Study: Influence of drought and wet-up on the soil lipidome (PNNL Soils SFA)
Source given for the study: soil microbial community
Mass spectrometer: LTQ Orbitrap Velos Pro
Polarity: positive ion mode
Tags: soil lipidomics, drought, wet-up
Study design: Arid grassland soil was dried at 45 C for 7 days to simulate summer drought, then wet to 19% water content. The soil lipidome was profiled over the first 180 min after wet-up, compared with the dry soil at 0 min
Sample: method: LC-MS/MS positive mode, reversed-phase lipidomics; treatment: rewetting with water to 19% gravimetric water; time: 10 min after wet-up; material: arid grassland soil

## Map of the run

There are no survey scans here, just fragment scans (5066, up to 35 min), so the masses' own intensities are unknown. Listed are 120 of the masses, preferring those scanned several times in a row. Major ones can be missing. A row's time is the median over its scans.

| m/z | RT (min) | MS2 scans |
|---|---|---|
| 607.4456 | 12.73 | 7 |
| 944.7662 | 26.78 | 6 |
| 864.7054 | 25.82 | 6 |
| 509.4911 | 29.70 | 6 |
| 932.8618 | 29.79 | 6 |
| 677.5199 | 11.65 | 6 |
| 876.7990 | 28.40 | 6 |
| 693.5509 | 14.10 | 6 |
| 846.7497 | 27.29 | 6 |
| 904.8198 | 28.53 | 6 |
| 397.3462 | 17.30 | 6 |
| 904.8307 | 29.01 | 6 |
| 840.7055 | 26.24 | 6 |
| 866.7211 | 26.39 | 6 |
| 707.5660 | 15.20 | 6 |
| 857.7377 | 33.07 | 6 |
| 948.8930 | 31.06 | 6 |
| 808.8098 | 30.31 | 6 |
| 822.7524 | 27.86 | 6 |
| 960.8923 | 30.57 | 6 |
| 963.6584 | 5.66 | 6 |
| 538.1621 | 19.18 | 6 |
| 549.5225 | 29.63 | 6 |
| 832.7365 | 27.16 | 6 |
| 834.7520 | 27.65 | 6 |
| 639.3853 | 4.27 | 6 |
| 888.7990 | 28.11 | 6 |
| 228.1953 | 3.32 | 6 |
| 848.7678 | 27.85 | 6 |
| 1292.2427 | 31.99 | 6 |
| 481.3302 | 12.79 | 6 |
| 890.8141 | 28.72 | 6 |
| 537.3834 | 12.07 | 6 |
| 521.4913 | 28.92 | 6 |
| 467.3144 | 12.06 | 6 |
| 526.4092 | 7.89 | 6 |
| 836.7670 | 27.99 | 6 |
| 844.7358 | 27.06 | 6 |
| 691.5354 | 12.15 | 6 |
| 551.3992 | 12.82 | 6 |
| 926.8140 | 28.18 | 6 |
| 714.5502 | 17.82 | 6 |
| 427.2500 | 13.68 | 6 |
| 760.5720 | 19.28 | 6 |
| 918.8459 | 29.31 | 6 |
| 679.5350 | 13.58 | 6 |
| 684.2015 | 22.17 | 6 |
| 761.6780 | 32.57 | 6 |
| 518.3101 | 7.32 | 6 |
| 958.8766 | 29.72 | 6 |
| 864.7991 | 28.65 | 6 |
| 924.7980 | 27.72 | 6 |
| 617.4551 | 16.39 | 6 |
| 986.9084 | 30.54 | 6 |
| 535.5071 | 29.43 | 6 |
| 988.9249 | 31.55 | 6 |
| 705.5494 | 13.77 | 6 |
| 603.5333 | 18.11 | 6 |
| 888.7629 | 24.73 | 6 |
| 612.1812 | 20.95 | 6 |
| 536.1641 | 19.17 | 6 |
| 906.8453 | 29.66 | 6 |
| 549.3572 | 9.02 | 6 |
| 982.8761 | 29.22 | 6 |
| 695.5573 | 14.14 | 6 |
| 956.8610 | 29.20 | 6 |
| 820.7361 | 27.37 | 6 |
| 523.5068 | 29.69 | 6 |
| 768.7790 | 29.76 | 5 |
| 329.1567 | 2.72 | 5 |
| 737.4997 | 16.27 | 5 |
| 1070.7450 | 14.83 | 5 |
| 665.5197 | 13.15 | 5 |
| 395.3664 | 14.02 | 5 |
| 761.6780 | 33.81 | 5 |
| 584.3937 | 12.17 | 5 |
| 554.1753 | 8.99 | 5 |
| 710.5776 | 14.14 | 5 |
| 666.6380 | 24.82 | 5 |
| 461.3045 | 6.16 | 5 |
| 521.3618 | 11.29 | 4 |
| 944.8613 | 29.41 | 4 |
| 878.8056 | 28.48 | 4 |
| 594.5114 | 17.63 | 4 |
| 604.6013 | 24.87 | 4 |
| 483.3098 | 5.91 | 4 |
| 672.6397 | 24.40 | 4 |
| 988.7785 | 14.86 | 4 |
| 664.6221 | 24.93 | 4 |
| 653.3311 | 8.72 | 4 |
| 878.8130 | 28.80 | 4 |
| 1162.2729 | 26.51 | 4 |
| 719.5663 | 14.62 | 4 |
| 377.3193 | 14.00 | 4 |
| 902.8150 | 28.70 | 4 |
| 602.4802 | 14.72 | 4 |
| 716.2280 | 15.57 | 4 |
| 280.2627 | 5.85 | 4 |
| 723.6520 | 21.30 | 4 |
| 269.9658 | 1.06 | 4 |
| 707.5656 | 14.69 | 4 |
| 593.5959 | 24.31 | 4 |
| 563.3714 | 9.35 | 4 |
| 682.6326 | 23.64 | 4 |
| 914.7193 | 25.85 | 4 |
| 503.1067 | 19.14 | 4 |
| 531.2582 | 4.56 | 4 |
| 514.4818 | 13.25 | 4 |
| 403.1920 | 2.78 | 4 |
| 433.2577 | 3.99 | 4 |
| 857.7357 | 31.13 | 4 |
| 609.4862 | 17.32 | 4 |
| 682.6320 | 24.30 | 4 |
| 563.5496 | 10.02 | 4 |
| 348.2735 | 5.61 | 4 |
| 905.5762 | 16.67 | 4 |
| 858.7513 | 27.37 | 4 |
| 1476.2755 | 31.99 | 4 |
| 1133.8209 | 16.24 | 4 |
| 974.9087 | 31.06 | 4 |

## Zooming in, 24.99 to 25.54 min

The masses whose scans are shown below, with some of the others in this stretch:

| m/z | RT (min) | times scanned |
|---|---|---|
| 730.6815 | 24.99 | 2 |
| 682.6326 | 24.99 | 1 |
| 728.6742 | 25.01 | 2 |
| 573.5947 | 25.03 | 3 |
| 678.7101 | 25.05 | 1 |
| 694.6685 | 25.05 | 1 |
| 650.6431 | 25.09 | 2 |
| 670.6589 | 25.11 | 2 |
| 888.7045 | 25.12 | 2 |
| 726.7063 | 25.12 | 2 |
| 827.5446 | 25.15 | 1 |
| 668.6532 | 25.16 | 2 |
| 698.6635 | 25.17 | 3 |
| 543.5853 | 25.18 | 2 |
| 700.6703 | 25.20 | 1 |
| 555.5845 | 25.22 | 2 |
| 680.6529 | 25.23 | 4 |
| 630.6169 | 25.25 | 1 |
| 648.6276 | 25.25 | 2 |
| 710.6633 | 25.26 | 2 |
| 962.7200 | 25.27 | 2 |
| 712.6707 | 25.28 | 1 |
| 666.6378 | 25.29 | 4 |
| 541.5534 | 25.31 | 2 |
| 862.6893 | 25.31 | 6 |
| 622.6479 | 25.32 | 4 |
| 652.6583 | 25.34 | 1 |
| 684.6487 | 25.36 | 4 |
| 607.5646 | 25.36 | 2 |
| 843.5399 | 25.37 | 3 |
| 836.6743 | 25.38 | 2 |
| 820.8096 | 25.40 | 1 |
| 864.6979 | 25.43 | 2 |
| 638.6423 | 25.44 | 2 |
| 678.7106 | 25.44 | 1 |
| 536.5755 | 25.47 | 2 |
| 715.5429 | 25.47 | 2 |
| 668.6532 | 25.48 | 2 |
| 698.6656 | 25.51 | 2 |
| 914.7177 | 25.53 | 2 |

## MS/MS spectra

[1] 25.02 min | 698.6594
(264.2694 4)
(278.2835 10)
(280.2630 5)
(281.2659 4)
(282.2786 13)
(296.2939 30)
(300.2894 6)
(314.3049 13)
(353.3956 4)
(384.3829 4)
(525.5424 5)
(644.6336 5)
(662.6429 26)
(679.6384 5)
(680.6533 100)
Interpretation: A weak lead: Cer 43:0;O4, C43H87NO5, [M+H]+.
Peaks:
- 278.2835 C19H36N+
- 280.2630 C18H34NO+
- 282.2786 C18H36NO+
- 296.2939 C19H38NO+
- 300.2894 C18H38NO2+
- 314.3049 C19H40NO2+
- 384.3829 C24H50NO2+
- 644.6336 C43H82NO2+ loss of 3 H2O
- 662.6429 C43H84NO3+ loss of 2 H2O
- 680.6533 C43H86NO4+ loss of H2O

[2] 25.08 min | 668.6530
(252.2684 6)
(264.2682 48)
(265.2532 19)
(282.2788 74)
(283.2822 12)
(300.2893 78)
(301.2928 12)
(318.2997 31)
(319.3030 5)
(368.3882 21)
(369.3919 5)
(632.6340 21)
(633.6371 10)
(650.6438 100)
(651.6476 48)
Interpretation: Probably Cer 42:0;O3, C42H85NO4, as [M+H]+.
Peaks:
- 252.2684 C17H34N+
- 264.2682 C18H34N+
- 282.2788 C18H36NO+
- 300.2893 C18H38NO2+
- 318.2997 C18H40NO3+
- 368.3882 C24H50NO+
- 632.6340 C42H82NO2+ loss of 2 H2O
- 650.6438 C42H84NO3+ loss of H2O

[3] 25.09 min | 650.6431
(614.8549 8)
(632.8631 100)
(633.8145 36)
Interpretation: Elutes with scan 2, and the two masses fit one molecule, C42H85NO4, as [M+H]+ there and [M+H-H2O]+ here. The ion is then C42H84NO3+.

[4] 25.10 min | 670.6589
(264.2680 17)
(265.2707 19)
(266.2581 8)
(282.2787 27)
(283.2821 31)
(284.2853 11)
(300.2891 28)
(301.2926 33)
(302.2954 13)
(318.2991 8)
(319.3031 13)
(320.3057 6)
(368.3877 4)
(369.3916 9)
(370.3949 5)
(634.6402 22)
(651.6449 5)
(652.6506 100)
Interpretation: Tentative composition C42H86NO4+. What was isolated is the M+2 isotope of that ion.

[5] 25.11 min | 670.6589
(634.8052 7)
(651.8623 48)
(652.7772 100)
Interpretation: Tentative composition C42H86NO4+. What was isolated is the M+2 isotope of that ion.

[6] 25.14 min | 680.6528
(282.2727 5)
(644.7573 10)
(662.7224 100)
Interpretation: Appears at about the same time as scan 1, and together they fit one molecule, C43H87NO5, as [M+H]+ there and [M+H-H2O]+ here. The ion is then C43H86NO4+.

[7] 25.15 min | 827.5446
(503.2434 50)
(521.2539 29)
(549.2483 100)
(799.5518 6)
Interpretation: Tentative composition C53H71N4O4+.
Possible structures for C53H70N4O4 [M+H]+ (probability):
- C=Cc1c(C)c2cc3nc(c4c5[nH]c(cc6nc(cc1[nH]2)C(C)=C6CC)c(C)c5C(=O)C4=O)C(CCC(=O)OCC=C(C)CCCC(C)CCCC(C)CCCC(C)C)C3C (in silico) (0.08)
- C=Cc1c(C)c2cc3nc(c4c5[nH]c(cc6nc(cc1[nH]2)C(C=O)=C6CC)c(C)c5C(=O)C4)C(CCC(=O)OCC=C(C)CCCC(C)CCCC(C)CCCC(C)C)C3C (in silico) (0.07)
- something else (0.85)
Peaks:
- 503.2434 C32H31N4O2+
- 521.2539 C32H33N4O3+
- 549.2483 C33H33N4O4+
- 799.5518 C52H71N4O3+ loss of CO

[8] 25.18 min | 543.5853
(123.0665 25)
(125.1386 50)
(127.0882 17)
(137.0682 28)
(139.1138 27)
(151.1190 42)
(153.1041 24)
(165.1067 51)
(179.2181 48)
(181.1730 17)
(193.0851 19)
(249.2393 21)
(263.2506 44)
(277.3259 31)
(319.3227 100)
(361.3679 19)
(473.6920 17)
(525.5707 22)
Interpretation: Tentative composition C39H75+. This scan alone may not settle the call. Some main peaks are unassigned, so the spectrum may be mixed.

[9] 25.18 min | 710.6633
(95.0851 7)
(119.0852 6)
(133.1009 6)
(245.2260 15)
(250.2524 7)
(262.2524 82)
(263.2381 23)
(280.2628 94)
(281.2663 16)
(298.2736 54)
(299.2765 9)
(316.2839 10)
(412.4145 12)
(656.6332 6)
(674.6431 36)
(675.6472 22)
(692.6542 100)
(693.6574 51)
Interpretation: Likely formula C44H87NO5 ([M+H]+, ion C44H88NO5+).
Peaks:
- 95.0851 C7H11+
- 119.0852 C9H11+
- 133.1009 C10H13+
- 245.2260 C18H29+
- 250.2524 C17H32N+
- 262.2524 C18H32N+
- 280.2628 C18H34NO+
- 298.2736 C18H36NO2+
- 316.2839 C18H38NO3+
- 412.4145 C26H54NO2+
- 656.6332 C44H82NO2+ loss of 3 H2O
- 674.6431 C44H84NO3+ loss of 2 H2O
- 692.6542 C44H86NO4+ loss of H2O

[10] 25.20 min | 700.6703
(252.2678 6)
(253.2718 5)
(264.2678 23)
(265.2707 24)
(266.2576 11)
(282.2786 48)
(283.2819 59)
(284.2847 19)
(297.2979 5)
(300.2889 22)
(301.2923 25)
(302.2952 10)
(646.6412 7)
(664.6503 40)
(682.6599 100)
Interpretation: Tentative composition C43H88NO5+. What was isolated is the M+2 isotope of that ion.

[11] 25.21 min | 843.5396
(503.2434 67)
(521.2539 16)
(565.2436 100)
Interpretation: Tentative composition C53H71N4O5+.
Peaks:
- 503.2434 C32H31N4O2+
- 521.2539 C32H33N4O3+
- 565.2436 C33H33N4O5+

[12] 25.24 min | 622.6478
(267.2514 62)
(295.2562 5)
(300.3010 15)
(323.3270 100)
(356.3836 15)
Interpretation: Tentative composition C41H84NO2+. This scan alone may not settle the call. Some main peaks are unassigned, so the spectrum may be mixed.

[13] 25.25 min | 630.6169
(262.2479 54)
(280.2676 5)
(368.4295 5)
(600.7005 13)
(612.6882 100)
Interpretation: Tentative composition C42H80NO2+. Some main peaks are unassigned, so the spectrum may be mixed.

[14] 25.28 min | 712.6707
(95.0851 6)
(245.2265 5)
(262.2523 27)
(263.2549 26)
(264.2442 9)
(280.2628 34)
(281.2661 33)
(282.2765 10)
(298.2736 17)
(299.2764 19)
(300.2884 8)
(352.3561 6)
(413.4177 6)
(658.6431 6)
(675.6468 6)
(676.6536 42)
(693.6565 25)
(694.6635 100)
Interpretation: Composition C44H88NO5+; not identified further. What was isolated is the M+2 isotope of that ion.

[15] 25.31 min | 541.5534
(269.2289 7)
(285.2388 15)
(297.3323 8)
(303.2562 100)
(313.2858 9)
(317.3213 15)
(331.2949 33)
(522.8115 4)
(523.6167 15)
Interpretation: Tentative composition C35H73O3+. This scan alone may not settle the call. Some main peaks are unassigned, so the spectrum may be mixed.

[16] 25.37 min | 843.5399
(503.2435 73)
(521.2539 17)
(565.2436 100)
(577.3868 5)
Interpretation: Tentative composition C53H71N4O5+.
Peaks:
- 503.2435 C32H31N4O2+
- 521.2539 C32H33N4O3+
- 565.2436 C33H33N4O5+

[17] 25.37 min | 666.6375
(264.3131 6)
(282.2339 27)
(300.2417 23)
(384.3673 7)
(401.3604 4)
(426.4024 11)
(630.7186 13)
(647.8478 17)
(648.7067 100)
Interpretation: Tentative composition C42H84NO4+. This scan alone may not settle the call. Some main peaks are unassigned, so the spectrum may be mixed.

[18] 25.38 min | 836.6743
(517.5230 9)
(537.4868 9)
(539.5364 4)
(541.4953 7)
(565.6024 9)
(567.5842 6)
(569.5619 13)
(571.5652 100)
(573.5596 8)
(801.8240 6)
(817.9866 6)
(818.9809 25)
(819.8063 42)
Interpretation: Tentative composition C53H90NO6+.
Peaks:
- 537.4868 C34H65O4+
- 539.5364 C35H71O3+
- 541.4953 C37H65O2+
- 567.5842 C41H75+
- 569.5619 C40H73O+
- 571.5652 C36H75O4+
- 573.5596 C39H73O2+

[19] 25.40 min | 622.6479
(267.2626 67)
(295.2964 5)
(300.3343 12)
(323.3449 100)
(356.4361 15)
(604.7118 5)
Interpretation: Tentative composition C41H84NO2+. This scan alone may not settle the call. Some main peaks are unassigned, so the spectrum may be mixed.

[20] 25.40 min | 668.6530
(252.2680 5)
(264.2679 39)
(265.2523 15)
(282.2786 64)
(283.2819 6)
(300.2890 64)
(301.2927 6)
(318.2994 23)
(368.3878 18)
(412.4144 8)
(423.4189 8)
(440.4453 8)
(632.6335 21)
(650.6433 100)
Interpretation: Probably Cer 42:0;O3, C42H85NO4, as [M+H]+.
Peaks:
- 252.2680 C17H34N+
- 264.2679 C18H34N+
- 265.2523 C18H33O+
- 282.2786 C18H36NO+
- 300.2890 C18H38NO2+
- 318.2994 C18H40NO3+
- 368.3878 C24H50NO+
- 412.4144 C26H54NO2+
- 423.4189 C28H55O2+
- 440.4453 C28H58NO2+
- 632.6335 C42H82NO2+ loss of 2 H2O
- 650.6433 C42H84NO3+ loss of H2O

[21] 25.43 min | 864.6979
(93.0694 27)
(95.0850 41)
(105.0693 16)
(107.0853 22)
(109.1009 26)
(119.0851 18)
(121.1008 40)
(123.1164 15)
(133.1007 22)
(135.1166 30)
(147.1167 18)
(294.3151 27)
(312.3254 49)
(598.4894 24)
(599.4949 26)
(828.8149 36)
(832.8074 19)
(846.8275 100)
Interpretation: Tentative composition C55H92NO6+. What was isolated is the M+2 isotope of that ion.

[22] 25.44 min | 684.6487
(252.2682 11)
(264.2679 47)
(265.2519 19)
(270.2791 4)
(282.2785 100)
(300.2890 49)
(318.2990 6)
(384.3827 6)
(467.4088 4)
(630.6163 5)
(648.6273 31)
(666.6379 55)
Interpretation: A weak lead: Cer 42:0;O4, C42H85NO5, [M+H]+.
Peaks:
- 252.2682 C17H34N+
- 264.2679 C18H34N+
- 265.2519 C18H33O+
- 270.2791 C17H36NO+
- 282.2785 C18H36NO+
- 300.2890 C18H38NO2+
- 318.2990 C18H40NO3+
- 384.3827 C24H50NO2+
- 630.6163 C42H80NO2+ loss of 3 H2O
- 648.6273 C42H82NO3+ loss of 2 H2O
- 666.6379 C42H84NO4+ loss of H2O

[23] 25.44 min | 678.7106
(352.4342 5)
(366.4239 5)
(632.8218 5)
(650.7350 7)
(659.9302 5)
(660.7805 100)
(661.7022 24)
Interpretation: Likely inorganic or metal-containing ion. This scan alone may not settle the call.

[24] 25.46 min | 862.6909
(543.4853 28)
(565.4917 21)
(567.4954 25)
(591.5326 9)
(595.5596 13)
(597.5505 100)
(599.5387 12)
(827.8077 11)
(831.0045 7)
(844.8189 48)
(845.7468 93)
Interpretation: Tentative composition C55H92NO6+. This scan alone may not settle the call. Some main peaks are unassigned, so the spectrum may be mixed.

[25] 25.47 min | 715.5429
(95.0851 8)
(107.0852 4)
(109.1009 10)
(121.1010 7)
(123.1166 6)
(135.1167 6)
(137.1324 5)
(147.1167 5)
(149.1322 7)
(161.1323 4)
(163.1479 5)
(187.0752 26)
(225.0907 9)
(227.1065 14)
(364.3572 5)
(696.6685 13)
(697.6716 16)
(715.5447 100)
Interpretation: Tentative composition C51H71O2+.
Peaks:
- 95.0851 C7H11+
- 107.0852 C8H11+
- 109.1009 C8H13+
- 121.1010 C9H13+
- 123.1166 C9H15+
- 135.1167 C10H15+
- 137.1324 C10H17+
- 147.1167 C11H15+
- 149.1322 C11H17+
- 161.1323 C12H17+
- 163.1479 C12H19+
- 187.0752 C12H11O2+
- 225.0907 C15H13O2+
- 227.1065 C15H15O2+
- 715.5447 C51H71O2+ (precursor)

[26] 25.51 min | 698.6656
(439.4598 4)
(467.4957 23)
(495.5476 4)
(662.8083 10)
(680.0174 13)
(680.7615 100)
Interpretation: Likely inorganic or metal-containing ion.

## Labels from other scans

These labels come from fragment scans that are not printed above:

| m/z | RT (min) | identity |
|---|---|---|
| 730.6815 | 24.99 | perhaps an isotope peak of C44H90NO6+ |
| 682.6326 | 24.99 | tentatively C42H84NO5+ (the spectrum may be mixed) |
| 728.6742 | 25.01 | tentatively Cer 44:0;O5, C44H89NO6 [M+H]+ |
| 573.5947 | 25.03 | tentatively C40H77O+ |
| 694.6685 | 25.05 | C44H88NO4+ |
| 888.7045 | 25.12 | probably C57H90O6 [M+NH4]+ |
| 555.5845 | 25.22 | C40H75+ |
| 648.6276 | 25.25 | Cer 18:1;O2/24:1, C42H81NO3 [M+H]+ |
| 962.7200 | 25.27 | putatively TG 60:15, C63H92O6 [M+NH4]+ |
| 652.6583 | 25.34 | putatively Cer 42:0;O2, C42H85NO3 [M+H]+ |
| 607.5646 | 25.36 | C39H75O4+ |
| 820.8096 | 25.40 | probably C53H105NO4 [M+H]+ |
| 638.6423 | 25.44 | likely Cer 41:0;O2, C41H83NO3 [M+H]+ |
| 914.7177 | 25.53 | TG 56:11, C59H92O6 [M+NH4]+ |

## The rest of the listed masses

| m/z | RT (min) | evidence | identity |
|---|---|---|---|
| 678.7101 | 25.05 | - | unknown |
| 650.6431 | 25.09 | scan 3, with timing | probably [M+H-H2O]+ of the molecule that gives 668.6532 (likely Cer 42:0;O3) |
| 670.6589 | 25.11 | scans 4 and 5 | perhaps an isotope peak of C42H86NO4+ |
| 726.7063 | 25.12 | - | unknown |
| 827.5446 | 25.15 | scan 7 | tentatively C53H71N4O4+ |
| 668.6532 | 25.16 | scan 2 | likely Cer 42:0;O3, C42H85NO4 [M+H]+ |
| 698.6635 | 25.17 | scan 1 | tentatively Cer 43:0;O4, C43H87NO5 [M+H]+ |
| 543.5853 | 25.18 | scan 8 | tentatively C39H75+ (the spectrum may be mixed) |
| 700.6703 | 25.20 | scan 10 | perhaps an isotope peak of C43H88NO5+ |
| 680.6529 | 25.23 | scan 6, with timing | probably [M+H-H2O]+ of the molecule that gives 698.6635 (tentatively Cer 43:0;O4) |
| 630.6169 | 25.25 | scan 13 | tentatively C42H80NO2+ (the spectrum may be mixed) |
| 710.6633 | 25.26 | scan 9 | probably C44H87NO5 [M+H]+ |
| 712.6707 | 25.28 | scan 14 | perhaps an isotope peak of C44H88NO5+ |
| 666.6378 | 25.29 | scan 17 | tentatively C42H84NO4+ (the spectrum may be mixed) |
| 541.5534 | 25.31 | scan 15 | tentatively C35H73O3+ (the spectrum may be mixed) |
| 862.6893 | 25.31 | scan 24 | tentatively C55H92NO6+ (the spectrum may be mixed) |
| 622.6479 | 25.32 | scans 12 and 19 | tentatively C41H84NO2+ (the spectrum may be mixed) |
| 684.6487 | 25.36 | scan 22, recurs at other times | tentatively Cer 42:0;O4, C42H85NO5 [M+H]+ (perhaps background, or a peak's tail) |
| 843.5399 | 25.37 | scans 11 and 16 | tentatively C53H71N4O5+ |
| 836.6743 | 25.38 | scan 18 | tentatively C53H90NO6+ |
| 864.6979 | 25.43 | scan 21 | perhaps an isotope peak of C55H92NO6+ |
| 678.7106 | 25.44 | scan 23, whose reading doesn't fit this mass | unknown |
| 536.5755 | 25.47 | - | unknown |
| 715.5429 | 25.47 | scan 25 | tentatively C51H71O2+ |
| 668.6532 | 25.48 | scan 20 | likely Cer 42:0;O3, C42H85NO4 [M+H]+ |
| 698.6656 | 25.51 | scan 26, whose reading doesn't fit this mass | unknown |

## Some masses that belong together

- At 25.16 min, 2 masses probably come from one molecule, likely Cer 42:0;O3 (C42H85NO4): 668.6532 [M+H]+ and 650.6431 [M+H-H2O]+.
- At 25.17 min, 2 masses probably come from one molecule, tentatively Cer 43:0;O4 (C43H87NO5): 698.6635 [M+H]+ and 680.6529 [M+H-H2O]+.